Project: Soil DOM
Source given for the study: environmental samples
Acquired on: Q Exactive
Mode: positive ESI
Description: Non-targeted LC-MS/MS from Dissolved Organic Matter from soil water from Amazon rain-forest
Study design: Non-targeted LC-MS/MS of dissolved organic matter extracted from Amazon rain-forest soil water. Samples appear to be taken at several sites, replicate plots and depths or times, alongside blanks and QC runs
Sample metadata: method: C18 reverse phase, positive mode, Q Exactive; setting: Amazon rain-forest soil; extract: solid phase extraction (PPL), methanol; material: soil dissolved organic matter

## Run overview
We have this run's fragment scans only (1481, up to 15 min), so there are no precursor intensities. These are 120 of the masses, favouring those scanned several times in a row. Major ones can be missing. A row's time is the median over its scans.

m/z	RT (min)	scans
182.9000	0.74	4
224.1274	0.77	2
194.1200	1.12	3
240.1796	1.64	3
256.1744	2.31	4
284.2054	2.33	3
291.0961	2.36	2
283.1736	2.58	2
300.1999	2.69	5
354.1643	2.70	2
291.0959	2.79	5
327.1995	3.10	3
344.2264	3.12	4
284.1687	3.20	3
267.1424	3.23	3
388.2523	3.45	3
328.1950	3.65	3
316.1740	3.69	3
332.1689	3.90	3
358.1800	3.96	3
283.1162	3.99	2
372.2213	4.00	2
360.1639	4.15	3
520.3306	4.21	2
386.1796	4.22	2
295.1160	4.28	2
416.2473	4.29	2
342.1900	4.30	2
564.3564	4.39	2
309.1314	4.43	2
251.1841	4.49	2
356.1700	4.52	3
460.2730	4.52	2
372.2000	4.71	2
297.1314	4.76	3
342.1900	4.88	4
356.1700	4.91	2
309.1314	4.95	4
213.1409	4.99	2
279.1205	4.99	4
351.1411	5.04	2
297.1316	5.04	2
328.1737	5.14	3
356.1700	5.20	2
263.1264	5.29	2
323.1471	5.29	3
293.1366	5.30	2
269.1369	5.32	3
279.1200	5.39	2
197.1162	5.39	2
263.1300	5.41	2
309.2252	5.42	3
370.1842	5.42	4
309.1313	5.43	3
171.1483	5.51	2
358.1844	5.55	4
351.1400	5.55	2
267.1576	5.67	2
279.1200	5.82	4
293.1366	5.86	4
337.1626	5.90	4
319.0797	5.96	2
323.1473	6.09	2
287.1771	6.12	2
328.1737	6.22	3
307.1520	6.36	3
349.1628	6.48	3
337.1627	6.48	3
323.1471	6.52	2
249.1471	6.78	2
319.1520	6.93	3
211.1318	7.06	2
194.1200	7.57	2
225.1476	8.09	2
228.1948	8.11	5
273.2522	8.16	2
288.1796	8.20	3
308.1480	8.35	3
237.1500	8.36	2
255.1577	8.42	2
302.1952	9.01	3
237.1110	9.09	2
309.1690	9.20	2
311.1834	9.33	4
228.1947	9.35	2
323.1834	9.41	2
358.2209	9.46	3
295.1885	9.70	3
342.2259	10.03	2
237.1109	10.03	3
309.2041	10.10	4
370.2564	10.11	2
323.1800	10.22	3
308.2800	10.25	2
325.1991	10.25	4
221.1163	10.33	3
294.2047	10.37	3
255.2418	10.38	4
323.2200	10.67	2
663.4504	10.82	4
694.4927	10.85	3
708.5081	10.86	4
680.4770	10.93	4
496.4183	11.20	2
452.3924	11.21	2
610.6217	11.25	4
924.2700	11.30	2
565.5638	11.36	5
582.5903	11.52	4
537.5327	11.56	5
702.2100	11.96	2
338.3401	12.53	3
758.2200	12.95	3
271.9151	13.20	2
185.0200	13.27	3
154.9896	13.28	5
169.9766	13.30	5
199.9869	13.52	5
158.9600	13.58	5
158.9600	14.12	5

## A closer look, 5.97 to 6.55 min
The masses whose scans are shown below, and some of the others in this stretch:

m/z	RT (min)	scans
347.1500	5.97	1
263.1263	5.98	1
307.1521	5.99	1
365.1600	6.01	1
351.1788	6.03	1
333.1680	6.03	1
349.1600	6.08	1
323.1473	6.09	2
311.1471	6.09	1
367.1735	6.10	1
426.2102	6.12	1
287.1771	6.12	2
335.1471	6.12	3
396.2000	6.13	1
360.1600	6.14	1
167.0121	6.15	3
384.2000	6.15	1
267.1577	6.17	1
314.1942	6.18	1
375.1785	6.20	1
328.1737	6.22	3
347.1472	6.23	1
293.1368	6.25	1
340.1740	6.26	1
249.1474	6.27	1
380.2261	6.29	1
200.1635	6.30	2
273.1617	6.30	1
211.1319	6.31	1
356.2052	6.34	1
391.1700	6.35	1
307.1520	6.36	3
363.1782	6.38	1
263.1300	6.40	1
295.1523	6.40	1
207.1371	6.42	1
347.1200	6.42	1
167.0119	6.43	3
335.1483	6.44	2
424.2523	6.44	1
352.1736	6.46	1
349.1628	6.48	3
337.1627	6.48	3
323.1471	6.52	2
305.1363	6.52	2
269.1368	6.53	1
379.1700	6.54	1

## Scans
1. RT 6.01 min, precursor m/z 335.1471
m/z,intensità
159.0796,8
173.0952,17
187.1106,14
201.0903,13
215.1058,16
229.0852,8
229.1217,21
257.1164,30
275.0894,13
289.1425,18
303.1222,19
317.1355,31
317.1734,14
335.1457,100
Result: The ion is C18H23O6+. Confidence 0.94.
Peak formulas, by exact mass:
- 159.0796 C11H11O+
- 173.0952 C12H13O+
- 187.1106 C13H15O+
- 201.0903 C13H13O2+
- 215.1058 C14H15O2+
- 229.0852 C14H13O3+
- 229.1217 C15H17O2+
- 257.1164 C16H17O3+
- 275.0894 C15H15O5+
- 289.1425 C17H21O4+
- 303.1222 C17H19O5+
- 335.1457 C18H23O6+ precursor

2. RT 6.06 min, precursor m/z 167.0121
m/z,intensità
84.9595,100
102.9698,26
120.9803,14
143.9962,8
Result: Reads as inorganic or metal-containing ion. Confidence 0.80.

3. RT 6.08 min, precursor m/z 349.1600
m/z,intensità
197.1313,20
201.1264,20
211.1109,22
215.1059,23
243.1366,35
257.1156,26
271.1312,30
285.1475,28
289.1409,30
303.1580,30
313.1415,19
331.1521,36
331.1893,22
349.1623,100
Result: Unassigned.

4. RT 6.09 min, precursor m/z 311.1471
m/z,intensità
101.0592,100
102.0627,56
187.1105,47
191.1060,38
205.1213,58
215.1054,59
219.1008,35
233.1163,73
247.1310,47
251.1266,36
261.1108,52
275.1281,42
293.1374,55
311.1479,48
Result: The ion is C16H23O6+. Confidence 1.00.
Peak formulas, by exact mass:
- 101.0592 C5H9O2+
- 187.1105 C13H15O+
- 191.1060 C12H15O2+
- 205.1213 C13H17O2+
- 215.1054 C14H15O2+
- 219.1008 C13H15O3+
- 233.1163 C14H17O3+
- 247.1310 C15H19O3+
- 251.1266 C14H19O4+
- 261.1108 C15H17O4+
- 293.1374 C16H21O5+
- 311.1479 C16H23O6+ precursor

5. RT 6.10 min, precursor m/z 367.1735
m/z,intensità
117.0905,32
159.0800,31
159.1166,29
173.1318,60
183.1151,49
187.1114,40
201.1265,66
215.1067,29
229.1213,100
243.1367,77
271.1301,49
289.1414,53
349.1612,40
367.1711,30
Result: C19H27O7+; most likely C19H26O7 as [M+H]+. No structure assigned. Confidence 0.92.
Peak formulas, by exact mass:
- 117.0905 C6H13O2+
- 159.0800 C11H11O+
- 159.1166 C12H15+
- 173.1318 C13H17+
- 183.1151 C14H15+
- 187.1114 C13H15O+
- 201.1265 C14H17O+
- 229.1213 C15H17O2+
- 243.1367 C16H19O2+
- 289.1414 C17H21O4+
- 367.1711 C19H27O7+ precursor

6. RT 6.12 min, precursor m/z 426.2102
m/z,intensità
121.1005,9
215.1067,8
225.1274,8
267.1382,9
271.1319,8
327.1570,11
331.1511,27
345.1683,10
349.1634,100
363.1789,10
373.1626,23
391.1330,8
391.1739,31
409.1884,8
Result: C21H32NO8+; most likely C21H28O8 as [M+NH4]+. No structure assigned. Confidence 0.99.
Peak formulas, by exact mass:
- 121.1005 C9H13+
- 327.1570 C20H23O4+
- 345.1683 C20H25O5+
- 349.1634 C19H25O6+
- 363.1789 C20H27O6+
- 373.1626 C21H25O6+
- 391.1739 C21H27O7+

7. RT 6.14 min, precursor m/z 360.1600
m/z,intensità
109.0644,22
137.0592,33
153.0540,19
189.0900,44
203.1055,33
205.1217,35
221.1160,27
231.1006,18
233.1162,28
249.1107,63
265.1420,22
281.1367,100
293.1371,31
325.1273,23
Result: Fragments with one fitting formula: 153.0540 C8H9O3+, 137.0592 C8H9O2+, 109.0644 C7H9O+.

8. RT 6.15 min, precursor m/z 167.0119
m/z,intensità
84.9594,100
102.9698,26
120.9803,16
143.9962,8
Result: Reads as inorganic or metal-containing ion. Confidence 0.80.

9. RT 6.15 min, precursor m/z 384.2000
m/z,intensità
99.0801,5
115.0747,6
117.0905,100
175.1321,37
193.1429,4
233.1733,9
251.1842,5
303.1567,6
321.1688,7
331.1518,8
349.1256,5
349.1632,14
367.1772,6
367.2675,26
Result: Appears at about the same time as scan 5, and the two masses fit one molecule, C19H26O7, as [M+H]+ there and [M+NH4]+ here. So this ion is probably C19H30NO7+.
Peak formulas, by exact mass:
- 99.0801 C6H11O+
- 115.0747 C6H11O2+
- 117.0905 C6H13O2+
- 175.1321 C9H19O3+
- 193.1429 C9H21O4+
- 233.1733 C12H25O4+
- 303.1567 C18H23O4+
- 321.1688 C18H25O5+
- 331.1518 C19H23O5+
- 349.1632 C19H25O6+

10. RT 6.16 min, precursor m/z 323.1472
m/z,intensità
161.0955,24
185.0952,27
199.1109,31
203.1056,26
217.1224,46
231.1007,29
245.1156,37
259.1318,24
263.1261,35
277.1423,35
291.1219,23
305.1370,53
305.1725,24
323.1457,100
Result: C17H23O6+; most likely C17H22O6 as [M+H]+. No structure assigned. Confidence 0.84.
Peak formulas, by exact mass:
- 161.0955 C11H13O+
- 185.0952 C13H13O+
- 199.1109 C14H15O+
- 203.1056 C13H15O2+
- 231.1007 C14H15O3+
- 245.1156 C15H17O3+
- 259.1318 C16H19O3+
- 263.1261 C15H19O4+
- 277.1423 C16H21O4+
- 291.1219 C16H19O5+
- 305.1370 C17H21O5+
- 323.1457 C17H23O6+ precursor

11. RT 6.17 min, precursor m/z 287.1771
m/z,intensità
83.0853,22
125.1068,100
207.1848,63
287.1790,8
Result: Tentative formulas, best first: C14H27N2O2S+, score 0.79. If right, neutral C14H26N2O2S, [M+H]+. Under C14H27N2O2S+: peaks explained: 207.1848 C13H23N2+, 125.1068 C7H13N2+, 83.0853 C6H11+.

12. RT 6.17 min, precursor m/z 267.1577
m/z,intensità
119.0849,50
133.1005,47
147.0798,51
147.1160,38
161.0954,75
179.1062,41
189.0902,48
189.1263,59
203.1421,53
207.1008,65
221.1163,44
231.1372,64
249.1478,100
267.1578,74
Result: The ion is C15H23O4+. Confidence 1.00.
Peak formulas, by exact mass:
- 119.0849 C9H11+
- 133.1005 C10H13+
- 147.0798 C10H11O+
- 147.1160 C11H15+
- 161.0954 C11H13O+
- 179.1062 C11H15O2+
- 189.0902 C12H13O2+
- 189.1263 C13H17O+
- 203.1421 C14H19O+
- 207.1008 C12H15O3+
- 221.1163 C13H17O3+
- 231.1372 C15H19O2+
- 249.1478 C15H21O3+
- 267.1578 C15H23O4+ precursor

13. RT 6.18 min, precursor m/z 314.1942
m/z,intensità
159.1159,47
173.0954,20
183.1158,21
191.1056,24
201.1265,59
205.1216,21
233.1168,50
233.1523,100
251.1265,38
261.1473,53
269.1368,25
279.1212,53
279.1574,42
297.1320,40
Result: Best ion formula, uncertain: C16H28NO5+. Confidence 0.60.
Peak formulas, by exact mass:
- 159.1159 C12H15+
- 183.1158 C14H15+
- 201.1265 C14H17O+
- 205.1216 C13H17O2+
- 233.1168 C14H17O3+
- 233.1523 C15H21O2+
- 251.1265 C14H19O4+
- 261.1473 C16H21O3+
- 269.1368 C14H21O5+
- 279.1574 C16H23O4+

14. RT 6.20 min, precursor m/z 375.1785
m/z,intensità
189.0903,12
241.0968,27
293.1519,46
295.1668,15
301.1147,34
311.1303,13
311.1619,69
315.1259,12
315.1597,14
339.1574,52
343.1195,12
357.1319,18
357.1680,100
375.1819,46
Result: The ion is C21H27O6+. Confidence 0.98.
Peak formulas, by exact mass:
- 189.0903 C12H13O2+
- 293.1519 C20H21O2+
- 295.1668 C20H23O2+
- 311.1619 C20H23O3+
- 339.1574 C21H23O4+
- 357.1680 C21H25O5+
- 375.1819 C21H27O6+ precursor

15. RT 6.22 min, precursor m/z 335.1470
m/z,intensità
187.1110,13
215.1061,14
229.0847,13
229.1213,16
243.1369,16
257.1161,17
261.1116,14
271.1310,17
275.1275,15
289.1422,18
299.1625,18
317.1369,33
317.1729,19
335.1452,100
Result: Mass differences fit H2O to 317.1369, CH2O2 to 289.1422, CH2O2 + H2O to 271.1310.

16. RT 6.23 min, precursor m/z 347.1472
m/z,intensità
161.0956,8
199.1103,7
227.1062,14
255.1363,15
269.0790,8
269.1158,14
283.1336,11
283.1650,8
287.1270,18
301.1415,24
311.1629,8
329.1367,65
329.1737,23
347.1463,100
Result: C19H23O6+; most likely C19H22O6 as [M+H]+. No structure assigned. Confidence 0.92.
Peak formulas, by exact mass:
- 161.0956 C11H13O+
- 199.1103 C14H15O+
- 227.1062 C15H15O2+
- 255.1363 C17H19O2+
- 269.0790 C16H13O4+
- 269.1158 C17H17O3+
- 287.1270 C17H19O4+
- 301.1415 C18H21O4+
- 329.1367 C19H21O5+
- 347.1463 C19H23O6+ precursor

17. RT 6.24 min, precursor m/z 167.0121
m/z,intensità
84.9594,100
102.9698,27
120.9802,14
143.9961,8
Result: Reads as inorganic or metal-containing ion. Confidence 0.80.

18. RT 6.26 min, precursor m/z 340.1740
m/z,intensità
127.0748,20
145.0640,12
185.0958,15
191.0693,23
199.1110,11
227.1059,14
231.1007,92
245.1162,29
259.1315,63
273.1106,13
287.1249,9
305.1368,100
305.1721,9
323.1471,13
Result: C17H26NO6+; most likely C17H22O6 as [M+NH4]+. No structure assigned. Confidence 0.99.
Peak formulas, by exact mass:
- 127.0748 C7H11O2+
- 145.0640 C10H9O+
- 185.0958 C13H13O+
- 191.0693 C11H11O3+
- 199.1110 C14H15O+
- 227.1059 C15H15O2+
- 231.1007 C14H15O3+
- 245.1162 C15H17O3+
- 259.1315 C16H19O3+
- 273.1106 C16H17O4+
- 305.1368 C17H21O5+
- 323.1471 C17H23O6+

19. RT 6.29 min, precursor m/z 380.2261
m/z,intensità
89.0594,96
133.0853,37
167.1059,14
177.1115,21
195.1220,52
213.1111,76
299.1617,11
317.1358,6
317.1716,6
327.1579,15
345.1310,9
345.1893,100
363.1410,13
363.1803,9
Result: C17H34NO8+; most likely C17H30O8 as [M+NH4]+. No structure assigned. Confidence 0.99. Likely class: Carboxylic acids and derivatives.
Peak formulas, by exact mass:
- 89.0594 C4H9O2+
- 133.0853 C6H13O3+
- 167.1059 C10H15O2+
- 177.1115 C8H17O4+
- 195.1220 C8H19O5+
- 345.1893 C17H29O7+

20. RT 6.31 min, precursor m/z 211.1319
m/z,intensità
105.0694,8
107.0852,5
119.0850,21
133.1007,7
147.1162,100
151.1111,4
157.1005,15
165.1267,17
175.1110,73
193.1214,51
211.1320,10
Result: The ion is C12H19O3+. Confidence 1.00.
Peak formulas, by exact mass:
- 105.0694 C8H9+
- 107.0852 C8H11+
- 119.0850 C9H11+
- 133.1007 C10H13+
- 147.1162 C11H15+
- 151.1111 C10H15O+
- 157.1005 C12H13+
- 165.1267 C11H17O+
- 175.1110 C12H15O+
- 193.1214 C12H17O2+
- 211.1320 C12H19O3+ precursor

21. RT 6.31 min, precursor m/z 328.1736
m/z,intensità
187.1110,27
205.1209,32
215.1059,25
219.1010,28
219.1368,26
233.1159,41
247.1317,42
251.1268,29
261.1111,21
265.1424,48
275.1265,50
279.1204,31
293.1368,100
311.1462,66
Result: C16H26NO6+; most likely C16H22O6 as [M+NH4]+. No structure assigned. Confidence 0.97.
Peak formulas, by exact mass:
- 187.1110 C13H15O+
- 205.1209 C13H17O2+
- 215.1059 C14H15O2+
- 219.1010 C13H15O3+
- 219.1368 C14H19O2+
- 233.1159 C14H17O3+
- 247.1317 C15H19O3+
- 251.1268 C14H19O4+
- 261.1111 C15H17O4+
- 265.1424 C15H21O4+
- 275.1265 C16H19O4+
- 279.1204 C15H19O5+
- 293.1368 C16H21O5+

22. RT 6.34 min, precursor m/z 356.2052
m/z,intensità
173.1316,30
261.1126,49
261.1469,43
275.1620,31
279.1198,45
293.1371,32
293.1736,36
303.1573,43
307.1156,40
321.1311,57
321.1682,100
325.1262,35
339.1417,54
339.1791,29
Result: C18H30NO6+; most likely C18H26O6 as [M+NH4]+. No structure assigned. Confidence 0.96.
Peak formulas, by exact mass:
- 173.1316 C13H17+
- 261.1469 C16H21O3+
- 275.1620 C17H23O3+
- 293.1371 C16H21O5+
- 293.1736 C17H25O4+
- 303.1573 C18H23O4+
- 321.1682 C18H25O5+
- 339.1791 C18H27O6+

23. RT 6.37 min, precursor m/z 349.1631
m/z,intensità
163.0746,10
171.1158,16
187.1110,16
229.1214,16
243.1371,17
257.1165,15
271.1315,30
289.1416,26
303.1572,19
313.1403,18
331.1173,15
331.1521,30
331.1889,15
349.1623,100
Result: The ion is C19H25O6+. A better scan would help confirm this. Confidence 0.97.
Peak formulas, by exact mass:
- 163.0746 C10H11O2+
- 171.1158 C13H15+
- 187.1110 C13H15O+
- 229.1214 C15H17O2+
- 243.1371 C16H19O2+
- 257.1165 C16H17O3+
- 271.1315 C17H19O3+
- 289.1416 C17H21O4+
- 303.1572 C18H23O4+
- 331.1521 C19H23O5+
- 349.1623 C19H25O6+ precursor

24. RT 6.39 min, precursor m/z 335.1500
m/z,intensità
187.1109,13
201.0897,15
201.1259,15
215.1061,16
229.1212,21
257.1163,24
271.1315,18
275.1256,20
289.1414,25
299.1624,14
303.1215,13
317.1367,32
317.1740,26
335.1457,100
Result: No annotation.

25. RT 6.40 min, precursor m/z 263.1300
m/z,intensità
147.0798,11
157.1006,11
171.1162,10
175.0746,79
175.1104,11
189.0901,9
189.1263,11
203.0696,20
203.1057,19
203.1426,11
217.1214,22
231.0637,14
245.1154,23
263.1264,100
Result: Fragments with one fitting formula: 171.1162 C13H15+, 157.1006 C12H13+.

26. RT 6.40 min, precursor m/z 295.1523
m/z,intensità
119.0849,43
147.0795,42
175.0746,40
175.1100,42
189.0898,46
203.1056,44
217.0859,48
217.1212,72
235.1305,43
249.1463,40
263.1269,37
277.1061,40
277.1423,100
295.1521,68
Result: C16H23O5+; most likely C16H22O5 as [M+H]+. No structure assigned. Confidence 0.87.
Peak formulas, by exact mass:
- 119.0849 C9H11+
- 147.0795 C10H11O+
- 175.0746 C11H11O2+
- 175.1100 C12H15O+
- 189.0898 C12H13O2+
- 203.1056 C13H15O2+
- 217.0859 C13H13O3+
- 217.1212 C14H17O2+
- 263.1269 C15H19O4+
- 277.1423 C16H21O4+
- 295.1521 C16H23O5+ precursor

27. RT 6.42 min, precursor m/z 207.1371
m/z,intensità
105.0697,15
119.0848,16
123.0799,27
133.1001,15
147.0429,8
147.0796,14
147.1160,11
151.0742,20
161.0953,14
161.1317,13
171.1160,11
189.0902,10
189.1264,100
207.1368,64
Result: The ion is C13H19O2+. Confidence 1.00.
Peak formulas, by exact mass:
- 105.0697 C8H9+
- 119.0848 C9H11+
- 123.0799 C8H11O+
- 133.1001 C10H13+
- 147.0796 C10H11O+
- 147.1160 C11H15+
- 151.0742 C9H11O2+
- 161.0953 C11H13O+
- 161.1317 C12H17+
- 171.1160 C13H15+
- 189.1264 C13H17O+
- 207.1368 C13H19O2+ precursor
Candidates for C13H18O2 [M+H]+, with the chance of each:
- 4-Oxo-b-ionone, CC(=O)C=CC1=C(C)C(=O)CCC1(C)C: 0.07
- 3,5,5-trimethyl-4-[(E)-3-oxobut-1-enyl]cyclohex-2-en-1-one, CC(=O)C=CC1C(C)=CC(=O)CC1(C)C: 0.05
- CC1=CCC2(O1)C(C)=CC(=O)CC2(C)C: 0.05
- other: 0.83

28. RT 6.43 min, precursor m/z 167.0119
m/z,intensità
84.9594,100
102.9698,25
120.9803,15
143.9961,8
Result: Reads as inorganic or metal-containing ion. Confidence 0.80.

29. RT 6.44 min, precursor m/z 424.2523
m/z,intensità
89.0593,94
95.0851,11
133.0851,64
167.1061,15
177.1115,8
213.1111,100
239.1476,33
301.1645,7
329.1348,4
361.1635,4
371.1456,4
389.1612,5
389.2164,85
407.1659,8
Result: C19H38NO9+; most likely C19H34O9 as [M+NH4]+. No structure assigned. Confidence 0.97. Likely class: Carboxylic acids and derivatives.
Peak formulas, by exact mass:
- 89.0593 C4H9O2+
- 95.0851 C7H11+
- 133.0851 C6H13O3+
- 167.1061 C10H15O2+
- 177.1115 C8H17O4+
- 213.1111 C11H17O4+
- 239.1476 C10H23O6+
- 389.2164 C19H33O8+

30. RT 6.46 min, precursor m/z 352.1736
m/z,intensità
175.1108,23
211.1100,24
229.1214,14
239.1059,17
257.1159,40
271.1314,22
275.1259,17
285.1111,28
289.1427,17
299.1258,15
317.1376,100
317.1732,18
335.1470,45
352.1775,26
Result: C18H26NO6+; most likely C18H22O6 as [M+NH4]+. No structure assigned. Confidence 0.99.
Peak formulas, by exact mass:
- 175.1108 C12H15O+
- 211.1100 C15H15O+
- 229.1214 C15H17O2+
- 239.1059 C16H15O2+
- 257.1159 C16H17O3+
- 271.1314 C17H19O3+
- 275.1259 C16H19O4+
- 285.1111 C17H17O4+
- 289.1427 C17H21O4+
- 299.1258 C18H19O4+
- 317.1376 C18H21O5+
- 335.1470 C18H23O6+
- 352.1775 C18H26NO6+ precursor

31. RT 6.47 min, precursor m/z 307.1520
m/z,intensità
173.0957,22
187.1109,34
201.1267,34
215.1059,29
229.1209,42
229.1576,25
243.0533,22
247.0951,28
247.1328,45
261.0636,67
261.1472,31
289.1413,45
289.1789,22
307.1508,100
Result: Mass differences fit H2O to 289.1413, CH2O2 to 261.1472.

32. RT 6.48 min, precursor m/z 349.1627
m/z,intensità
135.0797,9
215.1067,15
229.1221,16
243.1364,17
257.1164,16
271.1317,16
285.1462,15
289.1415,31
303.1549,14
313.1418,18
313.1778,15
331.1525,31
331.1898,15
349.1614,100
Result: C19H25O6+; most likely C19H24O6 as [M+H]+. No structure assigned. Confidence 0.82.
Peak formulas, by exact mass:
- 135.0797 C9H11O+
- 215.1067 C14H15O2+
- 229.1221 C15H17O2+
- 243.1364 C16H19O2+
- 257.1164 C16H17O3+
- 271.1317 C17H19O3+
- 285.1462 C18H21O3+
- 289.1415 C17H21O4+
- 313.1418 C19H21O4+
- 331.1525 C19H23O5+
- 349.1614 C19H25O6+ precursor

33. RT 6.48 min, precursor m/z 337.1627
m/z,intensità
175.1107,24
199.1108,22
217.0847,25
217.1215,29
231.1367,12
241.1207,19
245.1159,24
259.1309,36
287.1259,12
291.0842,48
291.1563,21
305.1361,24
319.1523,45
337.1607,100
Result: Mass differences fit H2O to 319.1523, CH4O to 305.1361, CH2O2 to 291.1563, C6H10O5 to 175.1107.

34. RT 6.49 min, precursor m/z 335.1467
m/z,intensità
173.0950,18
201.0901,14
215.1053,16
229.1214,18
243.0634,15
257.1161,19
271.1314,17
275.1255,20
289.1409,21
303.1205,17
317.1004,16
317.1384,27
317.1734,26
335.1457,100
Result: The ion is C18H23O6+. Confidence 0.97.
Peak formulas, by exact mass:
- 173.0950 C12H13O+
- 201.0901 C13H13O2+
- 215.1053 C14H15O2+
- 229.1214 C15H17O2+
- 257.1161 C16H17O3+
- 271.1314 C17H19O3+
- 275.1255 C16H19O4+
- 303.1205 C17H19O5+
- 335.1457 C18H23O6+ precursor

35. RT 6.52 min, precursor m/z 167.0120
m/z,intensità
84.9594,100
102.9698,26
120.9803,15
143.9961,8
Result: Reads as inorganic or metal-containing ion. Confidence 0.80.

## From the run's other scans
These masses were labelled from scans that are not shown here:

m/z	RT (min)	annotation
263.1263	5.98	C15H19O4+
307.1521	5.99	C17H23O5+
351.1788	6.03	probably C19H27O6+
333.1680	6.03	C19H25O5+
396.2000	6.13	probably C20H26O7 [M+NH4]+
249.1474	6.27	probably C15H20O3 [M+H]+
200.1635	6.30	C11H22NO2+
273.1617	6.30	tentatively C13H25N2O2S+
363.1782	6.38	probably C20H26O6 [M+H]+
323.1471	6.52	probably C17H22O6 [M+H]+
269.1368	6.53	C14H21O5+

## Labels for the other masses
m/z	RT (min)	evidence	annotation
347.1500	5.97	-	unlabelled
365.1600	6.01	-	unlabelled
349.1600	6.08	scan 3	unlabelled
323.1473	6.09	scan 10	probably C17H22O6 [M+H]+
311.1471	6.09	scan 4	C16H23O6+
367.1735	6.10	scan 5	probably C19H26O7 [M+H]+
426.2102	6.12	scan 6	probably C21H28O8 [M+NH4]+
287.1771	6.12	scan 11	unlabelled
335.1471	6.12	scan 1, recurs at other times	C18H23O6+ (perhaps background, or a peak's tail)
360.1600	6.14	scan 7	unlabelled
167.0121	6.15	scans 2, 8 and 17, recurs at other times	probably an inorganic or metal-containing ion (perhaps background, or a peak's tail)
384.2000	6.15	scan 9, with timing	probably [M+NH4]+ of the molecule that gives 367.1735 (C19H26O7)
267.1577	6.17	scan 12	C15H23O4+
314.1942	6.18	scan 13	tentatively C16H28NO5+
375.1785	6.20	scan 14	C21H27O6+
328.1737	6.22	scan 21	probably C16H22O6 [M+NH4]+
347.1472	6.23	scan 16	probably C19H22O6 [M+H]+
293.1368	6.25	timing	probably [M+H-H2O]+ of the molecule that gives 328.1737 (C16H22O6)
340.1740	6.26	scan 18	probably C17H22O6 [M+NH4]+
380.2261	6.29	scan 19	probably C17H30O8 [M+NH4]+
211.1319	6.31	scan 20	C12H19O3+
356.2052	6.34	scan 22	probably C18H26O6 [M+NH4]+
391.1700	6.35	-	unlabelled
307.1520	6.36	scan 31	unlabelled
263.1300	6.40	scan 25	unlabelled
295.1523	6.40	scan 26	probably C16H22O5 [M+H]+
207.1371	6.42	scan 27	C13H19O2+
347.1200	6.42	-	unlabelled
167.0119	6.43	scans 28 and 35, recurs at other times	probably an inorganic or metal-containing ion (perhaps background, or a peak's tail)
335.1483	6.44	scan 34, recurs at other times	C18H23O6+ (perhaps background, or a peak's tail)
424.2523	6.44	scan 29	probably C19H34O9 [M+NH4]+
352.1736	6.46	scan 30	probably C18H22O6 [M+NH4]+
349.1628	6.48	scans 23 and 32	probably C19H24O6 [M+H]+
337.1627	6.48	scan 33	unlabelled
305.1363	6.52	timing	probably [M+H-H2O]+ of the molecule that gives 323.1471 (C17H22O6)
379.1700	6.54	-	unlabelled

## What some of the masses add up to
- At 6.10 min, 2 masses probably come from one molecule, C19H26O7: 367.1735 [M+H]+ and 384.2000 [M+NH4]+.
- At 6.22 min, 2 masses probably come from one molecule, C16H22O6: 328.1737 [M+NH4]+ and 293.1368 [M+H-H2O]+.
- At 6.52 min, 2 masses probably come from one molecule, C17H22O6: 323.1471 [M+H]+ and 305.1363 [M+H-H2O]+.